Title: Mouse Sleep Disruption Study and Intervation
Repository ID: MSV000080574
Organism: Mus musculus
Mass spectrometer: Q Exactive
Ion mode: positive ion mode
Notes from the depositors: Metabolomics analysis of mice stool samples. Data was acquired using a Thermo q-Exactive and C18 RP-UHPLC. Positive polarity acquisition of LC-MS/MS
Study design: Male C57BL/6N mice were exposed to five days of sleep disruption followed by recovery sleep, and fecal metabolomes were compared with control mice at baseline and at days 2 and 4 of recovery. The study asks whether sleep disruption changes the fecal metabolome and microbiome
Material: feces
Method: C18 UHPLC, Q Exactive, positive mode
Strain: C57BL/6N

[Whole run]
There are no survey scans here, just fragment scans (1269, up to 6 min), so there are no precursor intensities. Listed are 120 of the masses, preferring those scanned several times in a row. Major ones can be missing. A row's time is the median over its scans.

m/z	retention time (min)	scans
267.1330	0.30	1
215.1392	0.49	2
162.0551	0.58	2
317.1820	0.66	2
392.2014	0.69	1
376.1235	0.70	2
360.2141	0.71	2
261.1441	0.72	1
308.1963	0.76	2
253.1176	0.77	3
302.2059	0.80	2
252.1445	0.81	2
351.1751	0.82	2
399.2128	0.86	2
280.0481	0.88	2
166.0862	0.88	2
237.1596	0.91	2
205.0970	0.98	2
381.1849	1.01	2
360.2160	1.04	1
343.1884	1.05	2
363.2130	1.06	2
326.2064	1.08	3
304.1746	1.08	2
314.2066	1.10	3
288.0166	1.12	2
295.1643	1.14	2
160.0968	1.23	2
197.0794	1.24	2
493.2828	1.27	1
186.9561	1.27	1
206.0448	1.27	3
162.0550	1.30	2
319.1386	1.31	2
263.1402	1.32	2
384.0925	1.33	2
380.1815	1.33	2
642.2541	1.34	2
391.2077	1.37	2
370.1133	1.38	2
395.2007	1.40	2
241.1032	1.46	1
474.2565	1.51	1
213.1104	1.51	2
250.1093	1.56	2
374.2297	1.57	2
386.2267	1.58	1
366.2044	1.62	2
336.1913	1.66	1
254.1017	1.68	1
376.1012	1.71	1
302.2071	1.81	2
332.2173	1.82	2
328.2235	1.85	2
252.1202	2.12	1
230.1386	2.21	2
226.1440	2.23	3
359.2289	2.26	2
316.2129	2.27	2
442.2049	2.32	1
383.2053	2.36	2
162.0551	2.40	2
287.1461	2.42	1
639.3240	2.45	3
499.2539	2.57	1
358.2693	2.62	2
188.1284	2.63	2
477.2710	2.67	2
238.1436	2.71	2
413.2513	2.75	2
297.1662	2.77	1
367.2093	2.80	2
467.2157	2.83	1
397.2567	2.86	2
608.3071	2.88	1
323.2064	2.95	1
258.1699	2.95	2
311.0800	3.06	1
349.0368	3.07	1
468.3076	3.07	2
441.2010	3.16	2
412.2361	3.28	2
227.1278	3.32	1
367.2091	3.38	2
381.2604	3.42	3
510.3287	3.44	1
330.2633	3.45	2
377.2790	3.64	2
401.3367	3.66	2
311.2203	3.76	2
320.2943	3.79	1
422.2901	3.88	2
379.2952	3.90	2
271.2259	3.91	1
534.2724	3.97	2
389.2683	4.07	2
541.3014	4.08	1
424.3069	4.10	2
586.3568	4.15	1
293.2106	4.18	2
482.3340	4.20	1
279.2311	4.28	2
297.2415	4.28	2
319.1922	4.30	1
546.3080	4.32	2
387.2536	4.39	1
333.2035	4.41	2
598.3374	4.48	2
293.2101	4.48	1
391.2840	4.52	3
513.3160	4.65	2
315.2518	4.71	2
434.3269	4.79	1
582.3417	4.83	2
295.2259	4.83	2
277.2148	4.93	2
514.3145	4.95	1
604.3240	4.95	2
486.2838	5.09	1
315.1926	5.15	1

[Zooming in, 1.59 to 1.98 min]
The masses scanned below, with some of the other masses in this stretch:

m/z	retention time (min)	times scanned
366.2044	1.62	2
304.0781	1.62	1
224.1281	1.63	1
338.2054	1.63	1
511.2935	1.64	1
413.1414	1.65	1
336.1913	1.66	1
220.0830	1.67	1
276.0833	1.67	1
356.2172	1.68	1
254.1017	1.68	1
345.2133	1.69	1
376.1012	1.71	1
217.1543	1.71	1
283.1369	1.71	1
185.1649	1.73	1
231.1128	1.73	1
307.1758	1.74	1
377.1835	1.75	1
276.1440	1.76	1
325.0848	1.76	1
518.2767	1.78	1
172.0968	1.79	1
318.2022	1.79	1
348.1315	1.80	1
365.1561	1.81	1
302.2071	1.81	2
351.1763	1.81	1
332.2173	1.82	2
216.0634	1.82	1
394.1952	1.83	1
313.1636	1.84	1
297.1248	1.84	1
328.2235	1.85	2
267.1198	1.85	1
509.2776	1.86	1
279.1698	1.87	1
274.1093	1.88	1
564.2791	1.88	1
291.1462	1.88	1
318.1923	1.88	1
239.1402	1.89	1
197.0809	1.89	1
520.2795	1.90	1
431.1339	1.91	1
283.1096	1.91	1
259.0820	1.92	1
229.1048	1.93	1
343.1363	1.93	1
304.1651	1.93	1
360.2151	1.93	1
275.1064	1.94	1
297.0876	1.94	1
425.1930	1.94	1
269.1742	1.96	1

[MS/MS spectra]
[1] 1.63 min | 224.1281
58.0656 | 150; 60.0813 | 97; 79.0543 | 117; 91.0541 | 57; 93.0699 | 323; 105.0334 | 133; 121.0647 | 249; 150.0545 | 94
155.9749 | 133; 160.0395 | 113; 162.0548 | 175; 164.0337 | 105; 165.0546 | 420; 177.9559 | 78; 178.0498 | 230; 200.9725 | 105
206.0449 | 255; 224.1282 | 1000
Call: Ion formula C12H18NO3+; adduct and structure open.

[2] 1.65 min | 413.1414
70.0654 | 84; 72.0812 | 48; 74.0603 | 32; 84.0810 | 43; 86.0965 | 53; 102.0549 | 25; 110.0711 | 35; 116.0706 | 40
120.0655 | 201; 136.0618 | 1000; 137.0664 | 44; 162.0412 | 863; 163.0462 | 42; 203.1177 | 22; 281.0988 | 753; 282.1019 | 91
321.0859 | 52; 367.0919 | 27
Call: Putatively N6-Threonylcarbamoyladenosine (C15H20N6O8, [M+H]+): CC(O)C(NC(=O)Nc1ncnc2c1ncn2C1OC(CO)C(O)C1O)C(=O)O No standard was run, so an isomer is possible. (Purine nucleosides)

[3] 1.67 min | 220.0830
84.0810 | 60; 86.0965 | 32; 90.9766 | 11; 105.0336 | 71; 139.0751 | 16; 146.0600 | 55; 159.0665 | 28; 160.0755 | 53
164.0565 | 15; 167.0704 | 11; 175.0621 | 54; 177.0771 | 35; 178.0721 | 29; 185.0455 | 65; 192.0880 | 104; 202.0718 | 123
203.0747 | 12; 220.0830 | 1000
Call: Likely formula C9H9N5O2 ([M+H]+, ion C9H10N5O2+). Class: Pteridines and derivatives.
Possible structures for C9H9N5O2 [M+H]+ (probability): 2-amino-6-propanoyl-3H-pteridin-4-one, CCC(=O)c1cnc2nc(N)[nH]c(=O)c2n1: 0.29 | 2-amino-7-propanoyl-3H-pteridin-4-one, CCC(=O)c1cnc2c(=O)[nH]c(N)nc2n1: 0.04 | Nc1nc2n[nH]c(CC#CCO)c2c(=O)[nH]1: 0.04 | 2-amino-6-[(E)-prop-1-enyl]-3,8-dihydropteridine-4,7-dione, CC=Cc1nc2c(=O)[nH]c(N)nc2[nH]c1=O: 0.04 | something else: 0.59

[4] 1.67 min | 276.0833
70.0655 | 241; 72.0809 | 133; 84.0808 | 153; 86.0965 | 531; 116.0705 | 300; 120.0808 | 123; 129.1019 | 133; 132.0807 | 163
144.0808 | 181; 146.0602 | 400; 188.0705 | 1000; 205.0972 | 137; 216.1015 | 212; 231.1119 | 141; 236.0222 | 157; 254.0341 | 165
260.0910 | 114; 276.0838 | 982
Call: Likely formula C12H15NO5 ([M+Na]+, ion C12H15NNaO5+). Class: Carboxylic acids and derivatives. This ion alone may not settle the call.

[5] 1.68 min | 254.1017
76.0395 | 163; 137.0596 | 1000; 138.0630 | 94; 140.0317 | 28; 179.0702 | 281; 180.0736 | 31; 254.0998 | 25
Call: Appears at about the same time as scan 4, and together they fit one molecule, C12H15NO5, as [M+Na]+ there and [M+H]+ here. That would make the ion C12H16NO5+.
Possible structures for C12H15NO5 [M+H]+ (probability): 2-[3-(4-hydroxy-3-methoxyphenyl)propanoylamino]acetic acid, COc1cc(CCC(=O)NCC(=O)O)ccc1O (in silico): 0.15 | something else: 0.85

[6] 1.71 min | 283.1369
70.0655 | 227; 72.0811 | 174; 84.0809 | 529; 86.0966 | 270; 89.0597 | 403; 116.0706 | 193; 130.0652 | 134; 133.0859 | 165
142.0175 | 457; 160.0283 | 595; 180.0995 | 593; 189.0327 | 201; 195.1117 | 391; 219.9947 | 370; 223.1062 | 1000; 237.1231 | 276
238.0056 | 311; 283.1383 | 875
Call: Small ions: 116.0706 C5H10NO2+, 89.0597 C4H9O2+, 86.0966 C5H12N+, 84.0809 C5H10N+, 70.0655 C4H8N+. Possible markers: 89.0597 (polyethylene glycol unit), 86.0966 (leucine or isoleucine immonium), 84.0809 (lysine or pipecolate immonium). No formula scored well. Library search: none.

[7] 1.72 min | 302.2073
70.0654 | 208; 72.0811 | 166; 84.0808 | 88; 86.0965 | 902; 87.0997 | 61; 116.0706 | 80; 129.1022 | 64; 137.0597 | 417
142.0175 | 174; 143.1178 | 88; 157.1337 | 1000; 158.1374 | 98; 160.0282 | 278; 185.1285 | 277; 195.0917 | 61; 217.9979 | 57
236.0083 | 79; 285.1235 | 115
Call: Likely formula C14H27N3O4 ([M+H]+, ion C14H28N3O4+).
Possible structures for C14H27N3O4 [M+H]+ (probability): Ala-Ile-Val, CCC(C)C(NC(=O)C(C)N)C(=O)NC(C(=O)O)C(C)C: 0.10 | Ala-Leu-Val, CC(C)CC(NC(=O)C(C)N)C(=O)NC(C(=O)O)C(C)C: 0.05 | something else: 0.85

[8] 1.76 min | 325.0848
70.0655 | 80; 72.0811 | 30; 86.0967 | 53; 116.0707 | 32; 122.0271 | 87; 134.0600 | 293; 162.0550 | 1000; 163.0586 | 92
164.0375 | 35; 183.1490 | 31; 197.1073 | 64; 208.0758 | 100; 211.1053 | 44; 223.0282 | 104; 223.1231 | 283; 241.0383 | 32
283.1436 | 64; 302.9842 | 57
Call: Likely formula C14H16N2O5S ([M+H]+, ion C14H17N2O5S+).

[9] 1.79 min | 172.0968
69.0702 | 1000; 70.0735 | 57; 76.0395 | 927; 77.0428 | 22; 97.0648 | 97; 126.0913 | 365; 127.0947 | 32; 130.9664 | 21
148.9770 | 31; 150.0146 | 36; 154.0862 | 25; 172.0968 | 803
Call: Ion formula C8H14NO3+; adduct and structure open. Class: Carboxylic acids and derivatives.

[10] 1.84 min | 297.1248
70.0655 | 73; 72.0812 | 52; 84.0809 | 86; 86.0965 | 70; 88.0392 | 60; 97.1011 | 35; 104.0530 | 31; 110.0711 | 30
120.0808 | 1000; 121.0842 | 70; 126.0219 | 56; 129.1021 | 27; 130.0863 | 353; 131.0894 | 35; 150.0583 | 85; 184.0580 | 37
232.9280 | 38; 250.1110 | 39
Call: [M+H]+ of C14H20N2O3S. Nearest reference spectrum H-Phe-Met-OH, CSCCC(NC(=O)C(N)Cc1ccccc1)C(=O)O; the fit is partial, so an isomer is as likely. Belongs to Carboxylic acids and derivatives.

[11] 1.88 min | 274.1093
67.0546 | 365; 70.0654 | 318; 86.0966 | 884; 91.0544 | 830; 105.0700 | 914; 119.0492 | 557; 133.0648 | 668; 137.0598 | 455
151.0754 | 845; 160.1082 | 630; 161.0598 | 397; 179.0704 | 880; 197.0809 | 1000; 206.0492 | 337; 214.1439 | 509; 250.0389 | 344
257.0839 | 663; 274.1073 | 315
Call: Ion formula C12H20NO4S+; adduct and structure open.

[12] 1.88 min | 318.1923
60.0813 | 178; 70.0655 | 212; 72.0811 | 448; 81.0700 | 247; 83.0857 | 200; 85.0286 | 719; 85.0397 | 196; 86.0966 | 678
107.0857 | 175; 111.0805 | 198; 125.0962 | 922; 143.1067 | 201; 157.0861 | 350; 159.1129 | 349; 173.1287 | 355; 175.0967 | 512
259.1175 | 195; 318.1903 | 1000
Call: Level 3: CAR 8:1;O2 | C15H27NO6 | [M+H]+.

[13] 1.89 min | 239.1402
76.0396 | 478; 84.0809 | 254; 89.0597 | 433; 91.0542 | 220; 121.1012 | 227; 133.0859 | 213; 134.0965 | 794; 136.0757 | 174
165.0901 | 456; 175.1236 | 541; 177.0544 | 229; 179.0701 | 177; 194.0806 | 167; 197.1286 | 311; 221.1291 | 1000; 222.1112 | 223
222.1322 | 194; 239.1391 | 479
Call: Mass differences fit H2O to 221.1291, C2H2O to 197.1286, CH2O2 + H2O to 175.1236. Ion formula probably C12H19N2O3+.

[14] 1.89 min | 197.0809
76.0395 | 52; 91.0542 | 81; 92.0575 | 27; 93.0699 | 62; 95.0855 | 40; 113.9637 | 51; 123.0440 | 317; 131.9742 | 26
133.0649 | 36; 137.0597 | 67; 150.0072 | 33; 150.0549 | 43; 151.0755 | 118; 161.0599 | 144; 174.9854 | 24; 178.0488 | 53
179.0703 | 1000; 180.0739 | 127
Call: Ion formula C10H13O4+; adduct and structure open.

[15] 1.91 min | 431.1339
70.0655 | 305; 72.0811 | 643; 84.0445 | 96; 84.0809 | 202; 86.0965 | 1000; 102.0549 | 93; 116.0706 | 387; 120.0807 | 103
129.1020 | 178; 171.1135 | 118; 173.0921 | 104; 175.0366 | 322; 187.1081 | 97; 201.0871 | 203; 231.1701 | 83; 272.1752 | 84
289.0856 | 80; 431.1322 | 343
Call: Small ions: 116.0706 C5H10NO2+, 86.0965 C5H12N+, 84.0809 C5H10N+, 72.0811 C4H10N+, 70.0655 C4H8N+. Possible markers: 86.0965 (leucine or isoleucine immonium), 84.0809 (lysine or pipecolate immonium), 70.0655 (proline immonium). No formula scored well. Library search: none.

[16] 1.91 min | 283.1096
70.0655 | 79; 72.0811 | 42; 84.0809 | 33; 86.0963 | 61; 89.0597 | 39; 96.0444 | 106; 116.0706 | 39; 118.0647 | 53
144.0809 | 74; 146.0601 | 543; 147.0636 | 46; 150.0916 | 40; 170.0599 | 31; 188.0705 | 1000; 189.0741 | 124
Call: Ion formula probably C16H15N2O3+. This scan alone may not settle the call.
Possible structures for C16H15N2O3 [M]+ (probability): O=C(O)C(Cc1c[nH]c2ccccc12)[n+]1cccc(O)c1 (in silico): 0.16 | something else: 0.84

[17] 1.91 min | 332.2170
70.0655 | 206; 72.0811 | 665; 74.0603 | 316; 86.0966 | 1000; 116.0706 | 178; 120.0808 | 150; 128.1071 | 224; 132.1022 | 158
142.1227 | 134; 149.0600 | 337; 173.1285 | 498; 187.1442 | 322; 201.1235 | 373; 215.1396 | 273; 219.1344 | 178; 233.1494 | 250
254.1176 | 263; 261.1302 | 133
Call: Likely formula C15H29N3O5 ([M+H]+, ion C15H30N3O5+).
Possible structures for C15H29N3O5 [M+H]+ (probability): Leu-Thr-Val, CC(C)CC(N)C(=O)NC(C(=O)NC(C(=O)O)C(C)C)C(C)O: 0.07 | Val-Thr-Leu, CC(C)CC(NC(=O)C(NC(=O)C(N)C(C)C)C(C)O)C(=O)O: 0.07 | something else: 0.86

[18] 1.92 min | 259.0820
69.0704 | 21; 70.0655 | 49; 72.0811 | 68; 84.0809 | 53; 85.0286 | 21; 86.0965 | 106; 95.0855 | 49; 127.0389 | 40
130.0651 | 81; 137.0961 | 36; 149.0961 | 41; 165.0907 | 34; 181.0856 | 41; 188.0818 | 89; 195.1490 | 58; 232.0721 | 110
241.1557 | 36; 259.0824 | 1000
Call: Mass differences fit HCN to 232.0721. Ion formula probably C12H11N4O3+. This scan alone may not settle the call.

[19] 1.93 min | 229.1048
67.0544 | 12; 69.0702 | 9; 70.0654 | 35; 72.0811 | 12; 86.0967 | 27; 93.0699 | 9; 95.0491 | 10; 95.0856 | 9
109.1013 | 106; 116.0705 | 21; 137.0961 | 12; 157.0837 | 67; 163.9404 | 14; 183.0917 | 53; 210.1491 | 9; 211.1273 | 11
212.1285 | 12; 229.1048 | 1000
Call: Small ions: 93.0699 C7H9+, 86.0967 C5H12N+, 72.0811 C4H10N+, 70.0654 C4H8N+, 67.0544 C5H7+. Possible markers: 86.0967 (leucine or isoleucine immonium), 70.0654 (proline immonium). No formula scored well. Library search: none.

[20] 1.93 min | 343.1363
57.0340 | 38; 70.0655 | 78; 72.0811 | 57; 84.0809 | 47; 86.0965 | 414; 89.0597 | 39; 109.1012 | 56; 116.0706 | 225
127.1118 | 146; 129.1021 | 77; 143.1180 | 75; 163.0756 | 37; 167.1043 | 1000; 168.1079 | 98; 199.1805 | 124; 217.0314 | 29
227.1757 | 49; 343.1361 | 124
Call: Mass differences fit C6H8O6 to 167.1043. Small ions: 116.0706 C5H10NO2+, 109.1012 C8H13+, 86.0965 C5H12N+, 72.0811 C4H10N+, 70.0655 C4H8N+. Possible markers: 86.0965 (leucine or isoleucine immonium). No formula scored well. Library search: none.

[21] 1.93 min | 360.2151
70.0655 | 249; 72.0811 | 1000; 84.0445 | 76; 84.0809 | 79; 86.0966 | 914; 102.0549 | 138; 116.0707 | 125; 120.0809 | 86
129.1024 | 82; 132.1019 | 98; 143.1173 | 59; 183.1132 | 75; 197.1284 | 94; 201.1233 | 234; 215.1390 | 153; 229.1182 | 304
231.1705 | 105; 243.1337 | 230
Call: Ion formula probably C16H30N3O6+. This scan alone may not settle the call.

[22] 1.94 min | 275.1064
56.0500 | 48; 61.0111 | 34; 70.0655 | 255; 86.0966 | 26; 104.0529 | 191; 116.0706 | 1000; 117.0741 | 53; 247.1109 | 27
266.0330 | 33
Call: Likely formula C11H18N2O4S ([M+H]+, ion C11H19N2O4S+). Class: Carboxylic acids and derivatives.
Possible structures for C11H18N2O4S [M+H]+ (probability): CSCCC(NC=O)C(=O)N1CCCC1C(=O)O (in silico): 0.23 | something else: 0.77

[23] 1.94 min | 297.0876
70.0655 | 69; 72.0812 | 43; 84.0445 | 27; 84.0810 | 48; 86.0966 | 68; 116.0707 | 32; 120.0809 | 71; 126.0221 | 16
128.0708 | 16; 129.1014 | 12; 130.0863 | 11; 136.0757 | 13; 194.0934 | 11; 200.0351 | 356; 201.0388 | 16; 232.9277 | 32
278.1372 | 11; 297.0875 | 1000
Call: Comes out with scan 22, and together they fit one molecule, C11H18N2O4S, as [M+H]+ there and [M+Na]+ here. So this ion is probably C11H18N2NaO4S+.

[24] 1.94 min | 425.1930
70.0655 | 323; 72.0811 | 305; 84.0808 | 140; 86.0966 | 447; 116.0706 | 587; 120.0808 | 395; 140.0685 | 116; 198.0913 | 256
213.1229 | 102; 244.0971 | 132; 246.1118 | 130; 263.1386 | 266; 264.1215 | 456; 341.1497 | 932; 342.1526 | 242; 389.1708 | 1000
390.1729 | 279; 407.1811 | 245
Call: Likely formula C20H28N2O8 ([M+H]+, ion C20H29N2O8+). Class: Carboxylic acids and derivatives.
Possible structures for C20H28N2O8 [M+H]+ (probability): O=C(CNC(Cc1ccccc1)C(=O)N1CCCC1C(=O)O)C(O)C(O)C(O)CO (in silico): 0.13 | O=C(O)C1CCCN1C(=O)C(Cc1ccccc1)NCC1(O)OC(CO)C(O)C1O (in silico): 0.04 | something else: 0.83

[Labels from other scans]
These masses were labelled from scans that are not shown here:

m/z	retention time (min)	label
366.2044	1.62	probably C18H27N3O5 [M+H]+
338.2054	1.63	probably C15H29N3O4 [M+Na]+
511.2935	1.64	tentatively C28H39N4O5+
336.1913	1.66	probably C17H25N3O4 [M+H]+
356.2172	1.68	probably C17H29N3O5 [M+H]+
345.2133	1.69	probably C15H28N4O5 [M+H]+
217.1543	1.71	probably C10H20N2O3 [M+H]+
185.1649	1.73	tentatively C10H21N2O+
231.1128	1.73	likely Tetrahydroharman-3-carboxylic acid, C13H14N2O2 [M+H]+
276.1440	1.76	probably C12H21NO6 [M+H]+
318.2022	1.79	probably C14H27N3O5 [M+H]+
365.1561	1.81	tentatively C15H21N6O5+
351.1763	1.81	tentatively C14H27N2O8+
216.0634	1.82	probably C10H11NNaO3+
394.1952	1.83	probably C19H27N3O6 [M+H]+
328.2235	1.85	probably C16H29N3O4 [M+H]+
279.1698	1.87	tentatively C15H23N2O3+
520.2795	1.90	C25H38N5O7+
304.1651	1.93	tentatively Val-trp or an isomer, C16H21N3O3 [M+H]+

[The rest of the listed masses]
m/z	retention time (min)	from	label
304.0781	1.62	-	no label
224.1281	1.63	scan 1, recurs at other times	C12H18NO3+ (perhaps background, or a peak's tail)
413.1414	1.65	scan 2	putatively N6-Threonylcarbamoyladenosine, C15H20N6O8 [M+H]+
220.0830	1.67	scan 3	probably C9H9N5O2 [M+H]+
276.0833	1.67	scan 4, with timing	probably [M+Na]+ of the molecule that gives 254.1017 (C12H15NO5)
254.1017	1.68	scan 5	probably C12H15NO5 [M+H]+
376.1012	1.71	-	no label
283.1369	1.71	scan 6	no label
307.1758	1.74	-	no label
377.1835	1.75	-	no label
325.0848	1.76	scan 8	probably C14H16N2O5S [M+H]+
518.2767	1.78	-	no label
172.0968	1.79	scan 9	C8H14NO3+
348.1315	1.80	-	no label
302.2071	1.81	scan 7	probably C14H27N3O4 [M+H]+
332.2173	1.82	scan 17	probably C15H29N3O5 [M+H]+
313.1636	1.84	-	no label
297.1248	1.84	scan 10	tentatively H-Phe-Met-OH or an isomer, C14H20N2O3S [M+H]+
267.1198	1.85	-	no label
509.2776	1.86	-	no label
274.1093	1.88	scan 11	C12H20NO4S+
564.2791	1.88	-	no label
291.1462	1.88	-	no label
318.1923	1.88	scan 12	CAR 8:1;O2, C15H27NO6 [M+H]+
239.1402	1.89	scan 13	tentatively C12H19N2O3+
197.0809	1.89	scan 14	C10H13O4+
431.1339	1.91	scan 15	no label
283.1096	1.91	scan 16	tentatively C16H15N2O3+
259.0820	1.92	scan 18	tentatively C12H11N4O3+
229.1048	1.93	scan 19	no label
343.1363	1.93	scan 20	no label
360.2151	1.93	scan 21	tentatively C16H30N3O6+
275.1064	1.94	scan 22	probably C11H18N2O4S [M+H]+
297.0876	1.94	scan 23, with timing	probably [M+Na]+ of the molecule that gives 275.1064 (C11H18N2O4S)
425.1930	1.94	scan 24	probably C20H28N2O8 [M+H]+
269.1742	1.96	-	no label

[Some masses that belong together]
- At 1.68 min, 2 masses probably come from one molecule, C12H15NO5: 254.1017 [M+H]+ and 276.0833 [M+Na]+.
- At 1.94 min, 2 masses probably come from one molecule, C11H18N2O4S: 275.1064 [M+H]+ and 297.0876 [M+Na]+.